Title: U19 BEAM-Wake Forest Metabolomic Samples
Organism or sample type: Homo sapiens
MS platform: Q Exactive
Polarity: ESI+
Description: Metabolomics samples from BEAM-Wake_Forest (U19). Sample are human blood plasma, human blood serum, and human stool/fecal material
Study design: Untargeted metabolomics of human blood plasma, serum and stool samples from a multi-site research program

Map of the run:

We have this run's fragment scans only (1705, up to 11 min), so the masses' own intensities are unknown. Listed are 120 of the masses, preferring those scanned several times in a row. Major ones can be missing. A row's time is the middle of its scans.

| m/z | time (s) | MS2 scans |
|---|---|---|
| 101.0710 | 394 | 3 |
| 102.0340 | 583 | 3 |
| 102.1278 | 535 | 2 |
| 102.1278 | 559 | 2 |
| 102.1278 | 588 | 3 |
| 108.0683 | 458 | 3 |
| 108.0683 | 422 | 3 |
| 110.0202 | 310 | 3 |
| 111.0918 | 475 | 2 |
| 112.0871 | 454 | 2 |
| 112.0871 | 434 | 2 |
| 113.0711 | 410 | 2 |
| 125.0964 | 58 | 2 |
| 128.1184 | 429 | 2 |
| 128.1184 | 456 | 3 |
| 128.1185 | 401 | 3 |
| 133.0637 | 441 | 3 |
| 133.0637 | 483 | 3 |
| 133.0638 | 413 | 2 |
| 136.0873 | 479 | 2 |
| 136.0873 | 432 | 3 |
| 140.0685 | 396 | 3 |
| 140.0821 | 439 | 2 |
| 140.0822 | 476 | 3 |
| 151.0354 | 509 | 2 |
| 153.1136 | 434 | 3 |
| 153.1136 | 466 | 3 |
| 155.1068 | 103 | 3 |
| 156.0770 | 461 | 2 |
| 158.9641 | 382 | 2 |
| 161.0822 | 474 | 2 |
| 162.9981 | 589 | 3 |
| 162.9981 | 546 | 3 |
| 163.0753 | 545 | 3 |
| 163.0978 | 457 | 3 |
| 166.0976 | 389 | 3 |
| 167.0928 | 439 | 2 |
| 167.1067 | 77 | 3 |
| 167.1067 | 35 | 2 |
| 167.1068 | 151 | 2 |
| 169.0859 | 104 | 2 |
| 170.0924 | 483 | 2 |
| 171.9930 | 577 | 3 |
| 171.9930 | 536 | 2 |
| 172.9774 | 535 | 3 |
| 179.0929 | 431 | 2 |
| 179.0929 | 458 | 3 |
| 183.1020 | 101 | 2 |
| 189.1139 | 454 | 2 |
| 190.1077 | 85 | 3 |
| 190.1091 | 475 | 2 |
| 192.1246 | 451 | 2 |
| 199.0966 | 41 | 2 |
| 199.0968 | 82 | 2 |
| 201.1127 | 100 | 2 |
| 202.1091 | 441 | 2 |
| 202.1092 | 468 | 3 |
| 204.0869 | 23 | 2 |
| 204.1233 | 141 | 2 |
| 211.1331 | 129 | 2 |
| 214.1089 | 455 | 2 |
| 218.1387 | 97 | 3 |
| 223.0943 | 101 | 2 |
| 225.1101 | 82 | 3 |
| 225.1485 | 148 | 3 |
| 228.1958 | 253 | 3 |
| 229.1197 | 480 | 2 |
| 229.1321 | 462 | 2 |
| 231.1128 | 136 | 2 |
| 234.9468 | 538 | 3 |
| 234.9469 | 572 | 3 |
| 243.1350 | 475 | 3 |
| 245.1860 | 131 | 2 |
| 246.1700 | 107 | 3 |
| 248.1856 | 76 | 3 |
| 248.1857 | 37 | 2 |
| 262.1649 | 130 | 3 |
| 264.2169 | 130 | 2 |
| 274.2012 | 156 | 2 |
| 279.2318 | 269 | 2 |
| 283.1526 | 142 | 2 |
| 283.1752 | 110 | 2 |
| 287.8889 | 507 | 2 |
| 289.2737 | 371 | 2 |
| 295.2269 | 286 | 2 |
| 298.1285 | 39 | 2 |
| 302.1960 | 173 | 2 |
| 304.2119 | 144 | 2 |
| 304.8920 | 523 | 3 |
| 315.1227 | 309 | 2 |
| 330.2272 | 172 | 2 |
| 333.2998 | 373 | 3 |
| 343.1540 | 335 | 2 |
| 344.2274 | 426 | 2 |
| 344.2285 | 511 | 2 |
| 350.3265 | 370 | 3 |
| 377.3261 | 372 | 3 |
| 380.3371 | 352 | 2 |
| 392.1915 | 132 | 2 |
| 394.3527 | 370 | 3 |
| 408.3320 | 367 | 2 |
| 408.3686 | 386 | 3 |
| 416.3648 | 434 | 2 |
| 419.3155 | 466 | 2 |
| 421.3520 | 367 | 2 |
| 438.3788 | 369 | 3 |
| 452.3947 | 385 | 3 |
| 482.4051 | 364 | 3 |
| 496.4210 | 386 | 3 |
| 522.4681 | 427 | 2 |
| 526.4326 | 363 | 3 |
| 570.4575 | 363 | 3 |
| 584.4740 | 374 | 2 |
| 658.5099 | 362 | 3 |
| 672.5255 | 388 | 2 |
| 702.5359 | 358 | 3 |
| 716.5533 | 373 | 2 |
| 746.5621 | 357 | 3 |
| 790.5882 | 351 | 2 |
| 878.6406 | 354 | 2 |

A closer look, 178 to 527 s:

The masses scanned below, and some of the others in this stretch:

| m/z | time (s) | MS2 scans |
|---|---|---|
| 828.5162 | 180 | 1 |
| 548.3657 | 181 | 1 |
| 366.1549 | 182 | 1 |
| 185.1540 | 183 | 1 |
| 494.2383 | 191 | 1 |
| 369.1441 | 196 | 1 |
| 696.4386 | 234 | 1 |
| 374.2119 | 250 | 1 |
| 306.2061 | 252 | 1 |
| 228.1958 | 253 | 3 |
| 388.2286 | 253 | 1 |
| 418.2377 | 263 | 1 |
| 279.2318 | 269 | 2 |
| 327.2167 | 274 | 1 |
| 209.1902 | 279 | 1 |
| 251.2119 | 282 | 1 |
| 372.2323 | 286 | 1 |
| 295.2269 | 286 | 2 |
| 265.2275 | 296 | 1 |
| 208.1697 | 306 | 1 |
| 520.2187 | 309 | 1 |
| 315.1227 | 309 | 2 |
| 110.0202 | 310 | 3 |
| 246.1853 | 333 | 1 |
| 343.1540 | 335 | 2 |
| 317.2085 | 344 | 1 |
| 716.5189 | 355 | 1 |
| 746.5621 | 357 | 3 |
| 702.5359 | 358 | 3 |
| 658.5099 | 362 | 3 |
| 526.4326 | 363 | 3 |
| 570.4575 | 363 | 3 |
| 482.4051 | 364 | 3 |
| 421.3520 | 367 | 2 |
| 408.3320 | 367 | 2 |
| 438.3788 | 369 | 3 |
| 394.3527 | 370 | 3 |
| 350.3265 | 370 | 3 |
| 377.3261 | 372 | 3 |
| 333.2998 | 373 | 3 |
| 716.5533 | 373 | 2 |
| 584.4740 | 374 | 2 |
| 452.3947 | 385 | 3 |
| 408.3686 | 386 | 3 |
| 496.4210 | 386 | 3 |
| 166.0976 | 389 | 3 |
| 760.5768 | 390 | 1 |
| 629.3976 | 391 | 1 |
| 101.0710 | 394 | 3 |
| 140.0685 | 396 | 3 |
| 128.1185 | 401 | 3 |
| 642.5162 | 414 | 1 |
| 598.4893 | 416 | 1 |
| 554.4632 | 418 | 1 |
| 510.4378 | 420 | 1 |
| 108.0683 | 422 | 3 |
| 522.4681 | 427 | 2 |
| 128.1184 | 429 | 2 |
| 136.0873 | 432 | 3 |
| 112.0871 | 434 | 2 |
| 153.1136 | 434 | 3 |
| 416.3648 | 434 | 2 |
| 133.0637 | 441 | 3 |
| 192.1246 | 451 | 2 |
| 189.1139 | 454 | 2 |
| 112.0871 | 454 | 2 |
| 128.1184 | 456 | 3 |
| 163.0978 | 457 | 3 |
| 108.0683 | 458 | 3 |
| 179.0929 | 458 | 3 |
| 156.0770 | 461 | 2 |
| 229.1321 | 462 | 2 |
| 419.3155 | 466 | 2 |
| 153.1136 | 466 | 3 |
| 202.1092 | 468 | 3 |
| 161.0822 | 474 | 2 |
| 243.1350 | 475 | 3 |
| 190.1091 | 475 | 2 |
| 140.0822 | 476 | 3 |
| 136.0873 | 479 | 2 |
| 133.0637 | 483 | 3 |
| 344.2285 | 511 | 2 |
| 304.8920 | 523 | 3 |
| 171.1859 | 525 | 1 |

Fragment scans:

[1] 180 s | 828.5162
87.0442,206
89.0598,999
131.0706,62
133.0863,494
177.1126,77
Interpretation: [M+NH4]+ of C36H74O19; best candidate, uncertain: OCCOCCOCCOCCOCCOCCOCCOCCOCCOCCOCCOCCOCCOCCOCCOCCOCCOCCO. Confidence 0.70.
Chance of each structure for C36H74O19 [M+NH4]+:
- OCCOCCOCCOCCOCCOCCOCCOCCOCCOCCOCCOCCOCCOCCOCCOCCOCCOCCO 0.70
- something else 0.30
Fragment ions:
- 177.1126 C8H17O4+
- 133.0863 C6H13O3+
- 131.0706 C6H11O3+
- 89.0598 C4H9O2+
- 87.0442 C4H7O2+

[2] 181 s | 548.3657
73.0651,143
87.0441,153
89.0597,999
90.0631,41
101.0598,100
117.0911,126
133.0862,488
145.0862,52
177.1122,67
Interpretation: Ion C24H54NO12+, likely [M+NH4]+ of C24H50O12; structure open. Confidence 0.95.
Chance of each structure for C24H50O12 [M+NH4]+:
- CCOCCOCCOCCOCCOCCOCCOCCOCCOCCOCCOCCO (in silico) 0.20
- CCC(O)COCCOCCOCCOCCOCCOCCOCCOCCOCCOCCO 0.03
- something else 0.77
Fragment ions:
- 177.1122 C8H17O4+
- 145.0862 C7H13O3+
- 133.0862 C6H13O3+
- 117.0911 C6H13O2+
- 101.0598 C5H9O2+
- 89.0597 C4H9O2+
- 87.0441 C4H7O2+
- 73.0651 C4H9O+

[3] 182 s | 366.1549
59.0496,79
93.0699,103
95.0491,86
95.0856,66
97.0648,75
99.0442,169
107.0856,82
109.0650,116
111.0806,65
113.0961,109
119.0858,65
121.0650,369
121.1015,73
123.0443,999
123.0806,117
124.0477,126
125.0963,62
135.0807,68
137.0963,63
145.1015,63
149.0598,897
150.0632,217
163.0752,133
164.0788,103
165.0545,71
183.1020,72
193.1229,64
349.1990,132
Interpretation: Ion C18H24NO7+, likely [M+NH4]+ of C18H20O7; structure open. Confidence 0.98.
Fragment ions:
- 193.1229 C12H17O2+
- 183.1020 C10H15O3+
- 165.0545 C9H9O3+
- 163.0752 C10H11O2+
- 149.0598 C9H9O2+
- 145.1015 C11H13+
- 137.0963 C9H13O+
- 135.0807 C9H11O+
- 125.0963 C8H13O+
- 123.0806 C8H11O+
- 123.0443 C7H7O2+
- 121.1015 C9H13+
- 121.0650 C8H9O+
- 119.0858 C9H11+
- 113.0961 C7H13O+
- 111.0806 C7H11O+
- 109.0650 C7H9O+
- 107.0856 C8H11+
- 99.0442 C5H7O2+
- 97.0648 C6H9O+
- 95.0856 C7H11+
- 95.0491 C6H7O+
- 93.0699 C7H9+
- 59.0496 C3H7O+

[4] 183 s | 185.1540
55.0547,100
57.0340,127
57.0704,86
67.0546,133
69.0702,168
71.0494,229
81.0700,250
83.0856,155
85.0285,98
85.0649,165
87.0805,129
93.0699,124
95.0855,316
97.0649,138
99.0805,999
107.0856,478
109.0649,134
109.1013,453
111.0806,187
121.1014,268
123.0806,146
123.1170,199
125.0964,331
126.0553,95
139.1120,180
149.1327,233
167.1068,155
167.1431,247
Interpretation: Ion C11H21O2+, likely [M+H]+ of C11H20O2; structure open. Confidence 0.94.
Fragment ions:
- 167.1431 C11H19O+ loss of H2O
- 149.1327 C11H17+ loss of 2 H2O
- 139.1120 C9H15O+ loss of C2H6O
- 125.0964 C8H13O+ loss of C3H8O
- 123.1170 C9H15+ loss of C2H6O2
- 123.0806 C8H11O+
- 121.1014 C9H13+
- 111.0806 C7H11O+ loss of C4H10O
- 109.1013 C8H13+ loss of C3H8O2
- 107.0856 C8H11+
- 99.0805 C6H11O+ loss of C5H10O
- 97.0649 C6H9O+ loss of C5H12O
- 95.0855 C7H11+ loss of C4H10O2
- 93.0699 C7H9+
- 87.0805 C5H11O+ loss of C6H10O
- 85.0649 C5H9O+
- 85.0285 C4H5O2+
- 83.0856 C6H11+
- 81.0700 C6H9+
- 71.0494 C4H7O+
- 69.0702 C5H9+
- 67.0546 C5H7+
- 57.0704 C4H9+
- 57.0340 C3H5O+
- 55.0547 C4H7+

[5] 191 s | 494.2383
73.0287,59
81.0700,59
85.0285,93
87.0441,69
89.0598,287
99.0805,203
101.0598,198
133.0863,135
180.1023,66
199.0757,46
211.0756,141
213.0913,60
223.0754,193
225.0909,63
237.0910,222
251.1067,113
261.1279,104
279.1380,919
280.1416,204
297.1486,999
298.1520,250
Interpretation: Ion C25H36NO9+, likely [M+NH4]+ of C25H32O9; structure open. Confidence 0.96.
Fragment ions:
- 297.1486 C19H21O3+
- 261.1279 C19H17O+
- 251.1067 C17H15O2+
- 237.0910 C16H13O2+
- 225.0909 C15H13O2+
- 223.0754 C15H11O2+
- 213.0913 C14H13O2+
- 211.0756 C14H11O2+
- 199.0757 C13H11O2+
- 180.1023 C10H14NO2+
- 133.0863 C6H13O3+
- 101.0598 C5H9O2+
- 99.0805 C6H11O+
- 89.0598 C4H9O2+
- 87.0441 C4H7O2+
- 85.0285 C4H5O2+
- 81.0700 C6H9+
- 73.0287 C3H5O2+

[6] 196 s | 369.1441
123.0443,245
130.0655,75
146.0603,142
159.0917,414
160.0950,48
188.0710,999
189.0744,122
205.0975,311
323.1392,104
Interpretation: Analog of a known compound (O=C(CCc1ccccc1)NC(Cc1c[nH]c2ccccc12)C(=O)O); mass difference +31.9898, +O2. Likely C20H20N2O5, observed as [M+H]+. Most simply two more oxygens, position undetermined. Treat the relationship as a lead only.
Fragment ions:
- 323.1392 C19H19N2O3+ loss of CH2O2
- 205.0975 C11H13N2O2+
- 188.0710 C11H10NO2+
- 159.0917 C10H11N2+
- 146.0603 C9H8NO+
- 130.0655 C9H8N+
- 123.0443 C7H7O2+

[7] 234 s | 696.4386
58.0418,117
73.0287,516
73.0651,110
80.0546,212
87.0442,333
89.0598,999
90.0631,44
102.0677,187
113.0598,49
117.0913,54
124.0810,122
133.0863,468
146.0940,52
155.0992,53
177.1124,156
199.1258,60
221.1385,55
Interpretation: Tentatively HO-PEG15-OH, OCCOCCOCCOCCOCCOCCOCCOCCOCCOCCOCCOCCOCCOCCOCCO or a related isomer (C30H62O16, [M+NH4]+). The call may need more than this one scan. Confidence 0.55.
Chance of each structure for C30H62O16 [M+NH4]+:
- HO-PEG15-OH, OCCOCCOCCOCCOCCOCCOCCOCCOCCOCCOCCOCCOCCOCCOCCO 0.27
- something else 0.73
Fragment ions:
- 221.1385 C10H21O5+
- 177.1124 C8H17O4+
- 133.0863 C6H13O3+
- 117.0913 C6H13O2+
- 113.0598 C6H9O2+
- 89.0598 C4H9O2+
- 87.0442 C4H7O2+
- 73.0651 C4H9O+
- 73.0287 C3H5O2+

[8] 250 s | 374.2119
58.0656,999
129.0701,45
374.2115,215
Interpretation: Neutral formula C25H27NO2 ([M+H]+); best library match Endoxifen, SMILES CCC(=C(c1ccc(O)cc1)c1ccc(OCCNC)cc1)c1ccccc1. Regioisomers cannot be ruled out by MS2.
Fragment ions:
- 374.2115 C25H28NO2+ precursor
- 129.0701 C10H9+
- 58.0656 C3H8N+

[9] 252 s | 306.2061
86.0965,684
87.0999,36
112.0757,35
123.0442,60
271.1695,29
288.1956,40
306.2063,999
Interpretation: Ion formula C18H28NO3+; adduct and structure open. Confidence 1.00.
Fragment ions:
- 306.2063 C18H28NO3+ precursor
- 288.1956 C18H26NO2+ loss of H2O
- 271.1695 C18H23O2+ loss of H2O + NH3
- 123.0442 C7H7O2+
- 112.0757 C6H10NO+
- 86.0965 C5H12N+

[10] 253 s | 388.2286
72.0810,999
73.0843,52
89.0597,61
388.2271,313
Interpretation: [M+H]+, C26H29NO2, CCC(=C(c1ccc(O)cc1)c1ccc(OCCN(C)C)cc1)c1ccccc1, 4-Hydroxytamoxifen [level 2] The isomer Droloxifene (CCC(=C(c1ccc(OCCN(C)C)cc1)c1cccc(O)c1)c1ccccc1) fits about as well.
Fragment ions:
- 388.2271 C26H30NO2+ precursor
- 72.0810 C4H10N+

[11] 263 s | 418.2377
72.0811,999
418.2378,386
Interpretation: Ion C27H32NO3+, likely [M+H]+ of C27H31NO3; structure open. Confidence 0.99. Likely class: Stilbenes.
Chance of each structure for C27H31NO3 [M+H]+:
- CCC(=C(c1ccc(OCCN(C)C)cc1)c1ccc(O)c(OC)c1)c1ccccc1 0.07
- CN(C)CCOc1ccc(C(=C(CCCO)c2ccccc2)c2ccc(O)cc2)cc1 0.05
- something else 0.88
Fragment ions:
- 418.2378 C27H32NO3+ precursor
- 72.0811 C4H10N+

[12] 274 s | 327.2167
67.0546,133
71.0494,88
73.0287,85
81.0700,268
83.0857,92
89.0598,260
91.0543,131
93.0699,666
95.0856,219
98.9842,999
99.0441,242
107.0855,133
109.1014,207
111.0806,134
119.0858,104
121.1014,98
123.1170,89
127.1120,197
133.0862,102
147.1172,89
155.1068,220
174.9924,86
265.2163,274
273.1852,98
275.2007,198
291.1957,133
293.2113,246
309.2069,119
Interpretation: Ion C18H31O5+, likely [M+H]+ of C18H30O5; structure open. Confidence 0.77.
Fragment ions:
- 309.2069 C18H29O4+ loss of H2O
- 291.1957 C18H27O3+ loss of 2 H2O
- 273.1852 C18H25O2+ loss of 3 H2O
- 265.2163 C17H29O2+ loss of CH2O3
- 155.1068 C9H15O2+
- 147.1172 C11H15+
- 127.1120 C8H15O+
- 123.1170 C9H15+
- 121.1014 C9H13+
- 119.0858 C9H11+
- 111.0806 C7H11O+
- 109.1014 C8H13+
- 107.0855 C8H11+
- 99.0441 C5H7O2+
- 95.0856 C7H11+
- 93.0699 C7H9+
- 91.0543 C7H7+
- 83.0857 C6H11+
- 81.0700 C6H9+
- 73.0287 C3H5O2+
- 71.0494 C4H7O+
- 67.0546 C5H7+

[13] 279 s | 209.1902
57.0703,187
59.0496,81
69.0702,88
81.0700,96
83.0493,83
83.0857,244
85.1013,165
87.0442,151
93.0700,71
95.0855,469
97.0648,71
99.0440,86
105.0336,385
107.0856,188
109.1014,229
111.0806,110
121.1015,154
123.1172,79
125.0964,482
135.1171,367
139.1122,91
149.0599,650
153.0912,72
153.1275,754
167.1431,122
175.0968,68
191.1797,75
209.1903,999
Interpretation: Ion formula C14H25O+; adduct and structure open. Confidence 1.00.
Fragment ions:
- 209.1903 C14H25O+ precursor
- 191.1797 C14H23+ loss of H2O
- 167.1431 C11H19O+ loss of C3H6
- 153.1275 C10H17O+ loss of C4H8
- 139.1122 C9H15O+ loss of C5H10
- 135.1171 C10H15+ loss of C4H10O
- 125.0964 C8H13O+ loss of C6H12
- 123.1172 C9H15+ loss of C5H10O
- 121.1015 C9H13+ loss of C5H12O
- 111.0806 C7H11O+ loss of C7H14
- 109.1014 C8H13+
- 107.0856 C8H11+
- 97.0648 C6H9O+
- 95.0855 C7H11+
- 93.0700 C7H9+
- 85.1013 C6H13+
- 83.0857 C6H11+
- 83.0493 C5H7O+
- 81.0700 C6H9+
- 69.0702 C5H9+
- 59.0496 C3H7O+
- 57.0703 C4H9+

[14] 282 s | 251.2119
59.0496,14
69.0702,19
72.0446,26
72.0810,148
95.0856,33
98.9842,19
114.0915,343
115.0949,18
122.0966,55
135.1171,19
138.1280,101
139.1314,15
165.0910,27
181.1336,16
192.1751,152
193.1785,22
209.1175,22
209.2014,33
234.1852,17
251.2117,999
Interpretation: Ion C15H27N2O+, likely [M+H]+ of C15H26N2O; structure open. Confidence 0.82.
Fragment ions:
- 251.2117 C15H27N2O+ precursor
- 234.1852 C15H24NO+ loss of NH3
- 209.2014 C13H25N2+ loss of C2H2O
- 192.1751 C13H22N+ loss of C2H5NO
- 181.1336 C10H17N2O+ loss of C5H10
- 138.1280 C9H16N+
- 135.1171 C10H15+
- 122.0966 C8H12N+
- 114.0915 C6H12NO+
- 95.0856 C7H11+
- 72.0810 C4H10N+
- 72.0446 C3H6NO+
- 69.0702 C5H9+
- 59.0496 C3H7O+

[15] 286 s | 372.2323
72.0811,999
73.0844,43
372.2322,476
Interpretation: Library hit: tamoxifen; C26H29NO; [M+H]+; CCC(=C(c1ccccc1)c1ccc(OCCN(C)C)cc1)c1ccccc1. No standard was run, so an isomer is possible.
Fragment ions:
- 372.2322 C26H30NO+ precursor
- 72.0811 C4H10N+ (*CCN(C)C)

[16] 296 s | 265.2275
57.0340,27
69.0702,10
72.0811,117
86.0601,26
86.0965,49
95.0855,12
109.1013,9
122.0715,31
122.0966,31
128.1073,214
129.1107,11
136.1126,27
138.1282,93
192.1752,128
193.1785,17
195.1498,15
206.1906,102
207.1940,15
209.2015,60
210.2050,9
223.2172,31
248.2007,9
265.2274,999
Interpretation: Ion C16H29N2O+, likely [M+H]+ of C16H28N2O; structure open. Confidence 0.74.
Fragment ions:
- 265.2274 C16H29N2O+ precursor
- 248.2007 C16H26NO+ loss of NH3
- 223.2172 C14H27N2+ loss of C2H2O
- 209.2015 C13H25N2+ loss of C3H4O
- 206.1906 C14H24N+ loss of C2H5NO
- 195.1498 C11H19N2O+ loss of C5H10
- 192.1752 C13H22N+ loss of C3H7NO
- 138.1282 C9H16N+
- 136.1126 C9H14N+
- 128.1073 C7H14NO+
- 122.0966 C8H12N+
- 109.1013 C8H13+
- 95.0855 C7H11+
- 86.0965 C5H12N+
- 86.0601 C4H8NO+
- 72.0811 C4H10N+
- 69.0702 C5H9+
- 57.0340 C3H5O+

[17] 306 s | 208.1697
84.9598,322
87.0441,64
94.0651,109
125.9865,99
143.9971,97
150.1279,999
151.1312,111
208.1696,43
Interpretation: Best ion formula, uncertain: C13H22NO+. Confidence 0.58.
Fragment ions:
- 208.1696 C13H22NO+ precursor
- 150.1279 C10H16N+ loss of C3H6O
- 94.0651 C6H8N+

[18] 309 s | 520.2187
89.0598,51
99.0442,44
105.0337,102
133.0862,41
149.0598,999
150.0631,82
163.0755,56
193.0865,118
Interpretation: Ion C26H34NO10+, likely [M+NH4]+ of C26H30O10; structure open. Confidence 0.96.
Chance of each structure for C26H30O10 [M+NH4]+:
- O=C(CCC(=O)OCCOCCOC(=O)c1ccccc1)OCCOCCOC(=O)c1ccccc1 (in silico) 0.23
- something else 0.77
Fragment ions:
- 193.0865 C11H13O3+
- 163.0755 C10H11O2+
- 149.0598 C9H9O2+
- 133.0862 C6H13O3+
- 105.0337 C7H5O+
- 99.0442 C5H7O2+
- 89.0598 C4H9O2+

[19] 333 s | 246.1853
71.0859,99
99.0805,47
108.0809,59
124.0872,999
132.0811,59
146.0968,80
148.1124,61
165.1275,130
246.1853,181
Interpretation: Low-mass fragments fit 165.1275 C11H17O+, 148.1124 C10H14N+, 146.0968 C10H12N+, 132.0811 C9H10N+, 108.0809 C7H10N+, 71.0859 C5H11+.

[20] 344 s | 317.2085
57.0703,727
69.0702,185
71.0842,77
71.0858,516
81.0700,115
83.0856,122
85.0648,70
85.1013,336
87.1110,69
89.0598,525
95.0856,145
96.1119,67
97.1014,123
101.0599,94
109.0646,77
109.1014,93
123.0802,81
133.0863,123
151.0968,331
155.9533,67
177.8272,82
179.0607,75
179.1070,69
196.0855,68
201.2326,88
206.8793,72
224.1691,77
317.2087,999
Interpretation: Ion formula C18H30NaO3+; adduct and structure open. This ion alone may not settle the call. Confidence 0.97.
Fragment ions:
- 317.2087 C18H30NaO3+ precursor
- 179.1070 C11H15O2+
- 123.0802 C8H11O+
- 109.1014 C8H13+
- 109.0646 C7H9O+
- 101.0599 C5H9O2+
- 97.1014 C7H13+
- 95.0856 C7H11+
- 85.1013 C6H13+
- 85.0648 C5H9O+
- 83.0856 C6H11+
- 81.0700 C6H9+
- 71.0858 C5H11+
- 69.0702 C5H9+
- 57.0703 C4H9+

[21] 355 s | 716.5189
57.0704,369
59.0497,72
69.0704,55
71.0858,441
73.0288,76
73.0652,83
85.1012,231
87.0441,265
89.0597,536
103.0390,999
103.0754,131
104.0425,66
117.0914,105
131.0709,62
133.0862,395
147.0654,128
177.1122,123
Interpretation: Ion C35H74NO13+, likely [M+NH4]+ of C35H70O13; structure open. Confidence 0.92.
Chance of each structure for C35H70O13 [M+NH4]+:
- CCCCCCCCCCCCCOCCOCCOCCOCCOCCOCCOCCOCCOCCOCCOCC(=O)O 0.49
- something else 0.51
Fragment ions:
- 177.1122 C8H17O4+
- 147.0654 C6H11O4+
- 133.0862 C6H13O3+
- 131.0709 C6H11O3+
- 117.0914 C6H13O2+
- 103.0754 C5H11O2+
- 103.0390 C4H7O3+
- 89.0597 C4H9O2+
- 87.0441 C4H7O2+
- 85.1012 C6H13+
- 73.0652 C4H9O+
- 73.0288 C3H5O2+
- 71.0858 C5H11+
- 69.0704 C5H9+
- 59.0497 C3H7O+
- 57.0704 C4H9+

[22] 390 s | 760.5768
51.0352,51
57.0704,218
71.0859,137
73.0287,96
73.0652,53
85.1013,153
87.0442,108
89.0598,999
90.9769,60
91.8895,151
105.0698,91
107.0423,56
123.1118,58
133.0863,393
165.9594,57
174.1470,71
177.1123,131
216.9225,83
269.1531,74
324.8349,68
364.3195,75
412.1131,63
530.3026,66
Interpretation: Ion C38H82NO13+, likely [M+NH4]+ of C38H78O13; structure open. Confidence 0.93.
Chance of each structure for C38H78O13 [M+NH4]+:
- CCCCCCCCCCCCCCOCCOCCOCCOCCOCCOCCOCCOCCOCCOCCOCCOCCO 0.52
- something else 0.48
Fragment ions:
- 269.1531 C18H21O2+
- 177.1123 C8H17O4+
- 133.0863 C6H13O3+
- 105.0698 C8H9+
- 89.0598 C4H9O2+
- 87.0442 C4H7O2+
- 85.1013 C6H13+
- 73.0652 C4H9O+
- 73.0287 C3H5O2+
- 71.0859 C5H11+
- 57.0704 C4H9+

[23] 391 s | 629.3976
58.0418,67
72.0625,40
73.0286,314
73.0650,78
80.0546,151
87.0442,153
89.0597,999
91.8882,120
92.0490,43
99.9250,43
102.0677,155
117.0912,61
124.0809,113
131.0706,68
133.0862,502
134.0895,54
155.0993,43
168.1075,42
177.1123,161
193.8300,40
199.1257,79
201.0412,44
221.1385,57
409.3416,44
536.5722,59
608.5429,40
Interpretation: Low-mass fragments fit 133.0862 C6H13O3+, 131.0706 C6H11O3+, 117.0912 C6H13O2+, 89.0597 C4H9O2+, 87.0442 C4H7O2+, 73.0650 C4H9O+, 73.0286 C3H5O2+.

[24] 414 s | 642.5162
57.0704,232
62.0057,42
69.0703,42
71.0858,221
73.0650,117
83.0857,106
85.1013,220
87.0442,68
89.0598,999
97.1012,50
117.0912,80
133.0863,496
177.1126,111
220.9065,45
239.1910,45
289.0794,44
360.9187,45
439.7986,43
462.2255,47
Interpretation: Ion C33H72NO10+, likely [M+NH4]+ of C33H68O10; structure open. Confidence 0.95. Likely class: Organooxygen compounds.
Fragment ions:
- 177.1126 C8H17O4+
- 133.0863 C6H13O3+
- 117.0912 C6H13O2+
- 97.1012 C7H13+
- 89.0598 C4H9O2+
- 87.0442 C4H7O2+
- 85.1013 C6H13+
- 83.0857 C6H11+
- 73.0650 C4H9O+
- 71.0858 C5H11+
- 69.0703 C5H9+
- 57.0704 C4H9+

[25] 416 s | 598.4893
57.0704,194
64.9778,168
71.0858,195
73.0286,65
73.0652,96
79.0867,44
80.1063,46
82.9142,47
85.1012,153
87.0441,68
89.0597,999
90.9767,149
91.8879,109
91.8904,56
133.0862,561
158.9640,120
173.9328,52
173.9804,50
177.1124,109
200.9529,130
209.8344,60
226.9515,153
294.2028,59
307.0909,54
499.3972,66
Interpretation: Tentatively CCCCCCCCCCCCCCCOCCOCCOCCOCCOCCOCCOCCOCCO or a related isomer (C31H64O9, [M+NH4]+). Confidence 0.59.
Fragment ions:
- 87.0441 C4H7O2+
- 85.1012 C6H13+
- 73.0652 C4H9O+
- 73.0286 C3H5O2+
- 71.0858 C5H11+
- 57.0704 C4H9+

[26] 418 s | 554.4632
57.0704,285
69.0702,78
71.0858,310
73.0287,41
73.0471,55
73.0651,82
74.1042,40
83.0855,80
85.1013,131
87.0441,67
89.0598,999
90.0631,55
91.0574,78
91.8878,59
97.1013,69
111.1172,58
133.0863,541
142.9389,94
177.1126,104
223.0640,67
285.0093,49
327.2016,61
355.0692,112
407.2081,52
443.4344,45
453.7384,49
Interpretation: Tentatively CCCCCCCCCCCCCCCOCCOCCOCCOCCOCCOCCOCCO or a related isomer (C29H60O8, [M+NH4]+). Confidence 0.62.
Fragment ions:
- 327.2016 C14H31O8+
- 111.1172 C8H15+
- 97.1013 C7H13+
- 87.0441 C4H7O2+
- 85.1013 C6H13+
- 83.0855 C6H11+
- 73.0651 C4H9O+
- 73.0287 C3H5O2+
- 71.0858 C5H11+
- 69.0702 C5H9+
- 57.0704 C4H9+

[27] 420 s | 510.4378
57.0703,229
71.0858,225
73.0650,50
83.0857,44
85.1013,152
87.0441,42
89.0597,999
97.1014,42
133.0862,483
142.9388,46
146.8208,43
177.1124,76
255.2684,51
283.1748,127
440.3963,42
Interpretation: Tentatively CCCCCCCCCCCCCCCOCCOCCOCCOCCOCCOCCO or a related isomer (C27H56O7, [M+NH4]+). Confidence 0.63. Likely class: Organooxygen compounds.
Fragment ions:
- 283.1748 C12H27O7+
- 255.2684 C17H35O+
- 97.1014 C7H13+
- 87.0441 C4H7O2+
- 85.1013 C6H13+
- 83.0857 C6H11+
- 73.0650 C4H9O+
- 71.0858 C5H11+
- 57.0703 C4H9+

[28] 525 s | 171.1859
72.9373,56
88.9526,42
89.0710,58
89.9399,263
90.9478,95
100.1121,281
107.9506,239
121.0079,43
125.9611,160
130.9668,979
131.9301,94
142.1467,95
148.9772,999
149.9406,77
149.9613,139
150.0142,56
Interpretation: Best ion formula, uncertain: C10H23N2+. This scan alone may not settle the call. Much of the strong signal is not assigned to this ion.

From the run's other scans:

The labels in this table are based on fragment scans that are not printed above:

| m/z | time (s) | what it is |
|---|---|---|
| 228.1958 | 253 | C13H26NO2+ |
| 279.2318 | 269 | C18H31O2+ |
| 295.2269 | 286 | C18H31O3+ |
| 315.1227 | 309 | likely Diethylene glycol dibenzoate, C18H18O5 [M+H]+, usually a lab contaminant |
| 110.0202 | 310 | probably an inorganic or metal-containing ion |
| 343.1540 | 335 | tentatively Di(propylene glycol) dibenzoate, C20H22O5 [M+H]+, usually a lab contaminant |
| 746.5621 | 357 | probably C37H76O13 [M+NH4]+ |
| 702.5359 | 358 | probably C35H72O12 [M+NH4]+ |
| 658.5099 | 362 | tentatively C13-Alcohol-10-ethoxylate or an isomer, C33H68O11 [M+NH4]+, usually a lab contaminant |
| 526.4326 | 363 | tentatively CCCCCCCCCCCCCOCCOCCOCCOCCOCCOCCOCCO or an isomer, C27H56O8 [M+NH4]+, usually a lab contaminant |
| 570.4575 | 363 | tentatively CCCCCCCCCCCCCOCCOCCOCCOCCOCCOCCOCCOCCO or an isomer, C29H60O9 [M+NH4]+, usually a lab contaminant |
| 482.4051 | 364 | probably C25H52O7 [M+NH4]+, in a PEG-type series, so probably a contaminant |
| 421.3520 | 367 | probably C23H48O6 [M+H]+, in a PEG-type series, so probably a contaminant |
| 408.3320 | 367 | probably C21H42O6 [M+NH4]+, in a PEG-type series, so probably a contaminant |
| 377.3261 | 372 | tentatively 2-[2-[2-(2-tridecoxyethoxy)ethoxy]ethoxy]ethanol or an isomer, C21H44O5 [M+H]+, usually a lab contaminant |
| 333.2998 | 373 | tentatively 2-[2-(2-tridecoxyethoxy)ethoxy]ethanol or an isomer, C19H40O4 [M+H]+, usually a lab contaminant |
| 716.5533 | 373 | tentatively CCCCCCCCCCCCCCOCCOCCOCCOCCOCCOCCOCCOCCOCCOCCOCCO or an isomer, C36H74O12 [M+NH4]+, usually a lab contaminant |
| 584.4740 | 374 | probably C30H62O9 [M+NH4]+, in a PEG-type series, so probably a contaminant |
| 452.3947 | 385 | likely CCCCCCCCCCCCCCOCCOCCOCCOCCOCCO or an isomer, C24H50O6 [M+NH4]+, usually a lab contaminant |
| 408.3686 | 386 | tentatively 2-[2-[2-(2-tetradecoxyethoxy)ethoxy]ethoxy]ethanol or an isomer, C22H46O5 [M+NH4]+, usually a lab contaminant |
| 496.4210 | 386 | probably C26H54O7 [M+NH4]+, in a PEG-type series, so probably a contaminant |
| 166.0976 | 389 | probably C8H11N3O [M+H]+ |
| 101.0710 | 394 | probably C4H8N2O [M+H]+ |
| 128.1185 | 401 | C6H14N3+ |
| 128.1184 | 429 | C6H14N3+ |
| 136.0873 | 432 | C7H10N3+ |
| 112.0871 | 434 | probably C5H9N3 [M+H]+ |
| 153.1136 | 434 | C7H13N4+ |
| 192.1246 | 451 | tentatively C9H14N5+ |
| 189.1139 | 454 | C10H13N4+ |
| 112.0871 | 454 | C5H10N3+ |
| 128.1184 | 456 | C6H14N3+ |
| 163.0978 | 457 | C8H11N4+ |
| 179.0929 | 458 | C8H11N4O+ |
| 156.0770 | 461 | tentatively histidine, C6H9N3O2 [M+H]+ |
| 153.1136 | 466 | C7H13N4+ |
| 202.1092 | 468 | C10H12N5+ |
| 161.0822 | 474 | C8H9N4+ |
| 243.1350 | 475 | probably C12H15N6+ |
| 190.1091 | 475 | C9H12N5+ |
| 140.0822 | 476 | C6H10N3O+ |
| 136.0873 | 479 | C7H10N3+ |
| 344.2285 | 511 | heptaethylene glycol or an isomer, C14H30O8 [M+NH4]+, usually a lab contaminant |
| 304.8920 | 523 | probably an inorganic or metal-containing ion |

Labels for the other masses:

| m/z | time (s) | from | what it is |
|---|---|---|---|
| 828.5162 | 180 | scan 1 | tentatively OCCOCCOCCOCCOCCOCCOCCOCCOCCOCCOCCOCCOCCOCCOCCOCCOCCOCCO, C36H74O19 [M+NH4]+, usually a lab contaminant |
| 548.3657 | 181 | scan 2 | probably C24H50O12 [M+NH4]+ |
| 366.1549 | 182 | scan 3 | probably C18H20O7 [M+NH4]+ |
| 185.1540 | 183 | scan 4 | probably C11H20O2 [M+H]+ |
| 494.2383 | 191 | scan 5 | probably C25H32O9 [M+NH4]+ |
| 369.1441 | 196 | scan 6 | probably C20H20N2O5 [M+H]+ |
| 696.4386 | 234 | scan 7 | tentatively HO-PEG15-OH or an isomer, C30H62O16 [M+NH4]+, usually a lab contaminant |
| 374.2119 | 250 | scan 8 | putatively Endoxifen, C25H27NO2 [M+H]+ |
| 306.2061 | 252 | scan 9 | C18H28NO3+ |
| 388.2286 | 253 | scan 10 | putatively 4-Hydroxytamoxifen or an isomer, C26H29NO2 [M+H]+ |
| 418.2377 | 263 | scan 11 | probably C27H31NO3 [M+H]+ |
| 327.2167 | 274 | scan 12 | probably C18H30O5 [M+H]+ |
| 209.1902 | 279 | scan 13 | C14H25O+ |
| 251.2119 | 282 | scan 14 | probably C15H26N2O [M+H]+ |
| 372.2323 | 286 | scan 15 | putatively tamoxifen, C26H29NO [M+H]+ |
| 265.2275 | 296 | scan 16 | probably C16H28N2O [M+H]+ |
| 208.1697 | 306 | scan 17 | tentatively C13H22NO+ |
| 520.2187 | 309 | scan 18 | probably C26H30O10 [M+NH4]+ |
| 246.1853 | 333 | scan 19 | unknown |
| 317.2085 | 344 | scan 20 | probably C18H30NaO3+ |
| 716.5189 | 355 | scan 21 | probably C35H70O13 [M+NH4]+ |
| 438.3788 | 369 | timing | probably [M+NH4]+ of the molecule that gives 421.3520 (C23H48O6), in a PEG-type series, so probably a contaminant |
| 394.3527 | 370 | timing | probably [M+NH4]+ of the molecule that gives 377.3261 (C21H44O5), usually a lab contaminant |
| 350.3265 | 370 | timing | probably [M+NH4]+ of the molecule that gives 333.2998 (tentatively 2-[2-(2-tridecoxyethoxy)ethoxy]ethanol or an isomer), usually a lab contaminant |
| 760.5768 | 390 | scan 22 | probably C38H78O13 [M+NH4]+, in a PEG-type series, so probably a contaminant |
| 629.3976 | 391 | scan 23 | unknown |
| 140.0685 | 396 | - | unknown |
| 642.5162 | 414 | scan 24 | probably C33H68O10 [M+NH4]+, in a PEG-type series, so probably a contaminant |
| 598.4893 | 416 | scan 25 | tentatively CCCCCCCCCCCCCCCOCCOCCOCCOCCOCCOCCOCCOCCO or an isomer, C31H64O9 [M+NH4]+, usually a lab contaminant |
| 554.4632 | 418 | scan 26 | tentatively CCCCCCCCCCCCCCCOCCOCCOCCOCCOCCOCCOCCO or an isomer, C29H60O8 [M+NH4]+, usually a lab contaminant |
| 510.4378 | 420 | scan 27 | tentatively CCCCCCCCCCCCCCCOCCOCCOCCOCCOCCOCCO or an isomer, C27H56O7 [M+NH4]+, usually a lab contaminant |
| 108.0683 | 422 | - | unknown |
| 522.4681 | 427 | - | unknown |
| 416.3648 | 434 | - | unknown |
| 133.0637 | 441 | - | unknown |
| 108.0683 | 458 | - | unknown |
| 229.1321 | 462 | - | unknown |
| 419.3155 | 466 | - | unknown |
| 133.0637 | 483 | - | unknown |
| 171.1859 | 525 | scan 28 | tentatively C10H23N2+ (the spectrum may be mixed) |

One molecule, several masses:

- At 367 s, 2 masses probably come from one molecule, C23H48O6, in a PEG-type series, so probably a contaminant: 421.3520 [M+H]+ and 438.3788 [M+NH4]+.
- At 372 s, 2 masses probably come from one molecule, tentatively 2-[2-[2-(2-tridecoxyethoxy)ethoxy]ethoxy]ethanol or an isomer (C21H44O5), usually a lab contaminant: 377.3261 [M+H]+ and 394.3527 [M+NH4]+.
- At 373 s, 2 masses probably come from one molecule, tentatively 2-[2-(2-tridecoxyethoxy)ethoxy]ethanol or an isomer (C19H40O4), usually a lab contaminant: 333.2998 [M+H]+ and 350.3265 [M+NH4]+.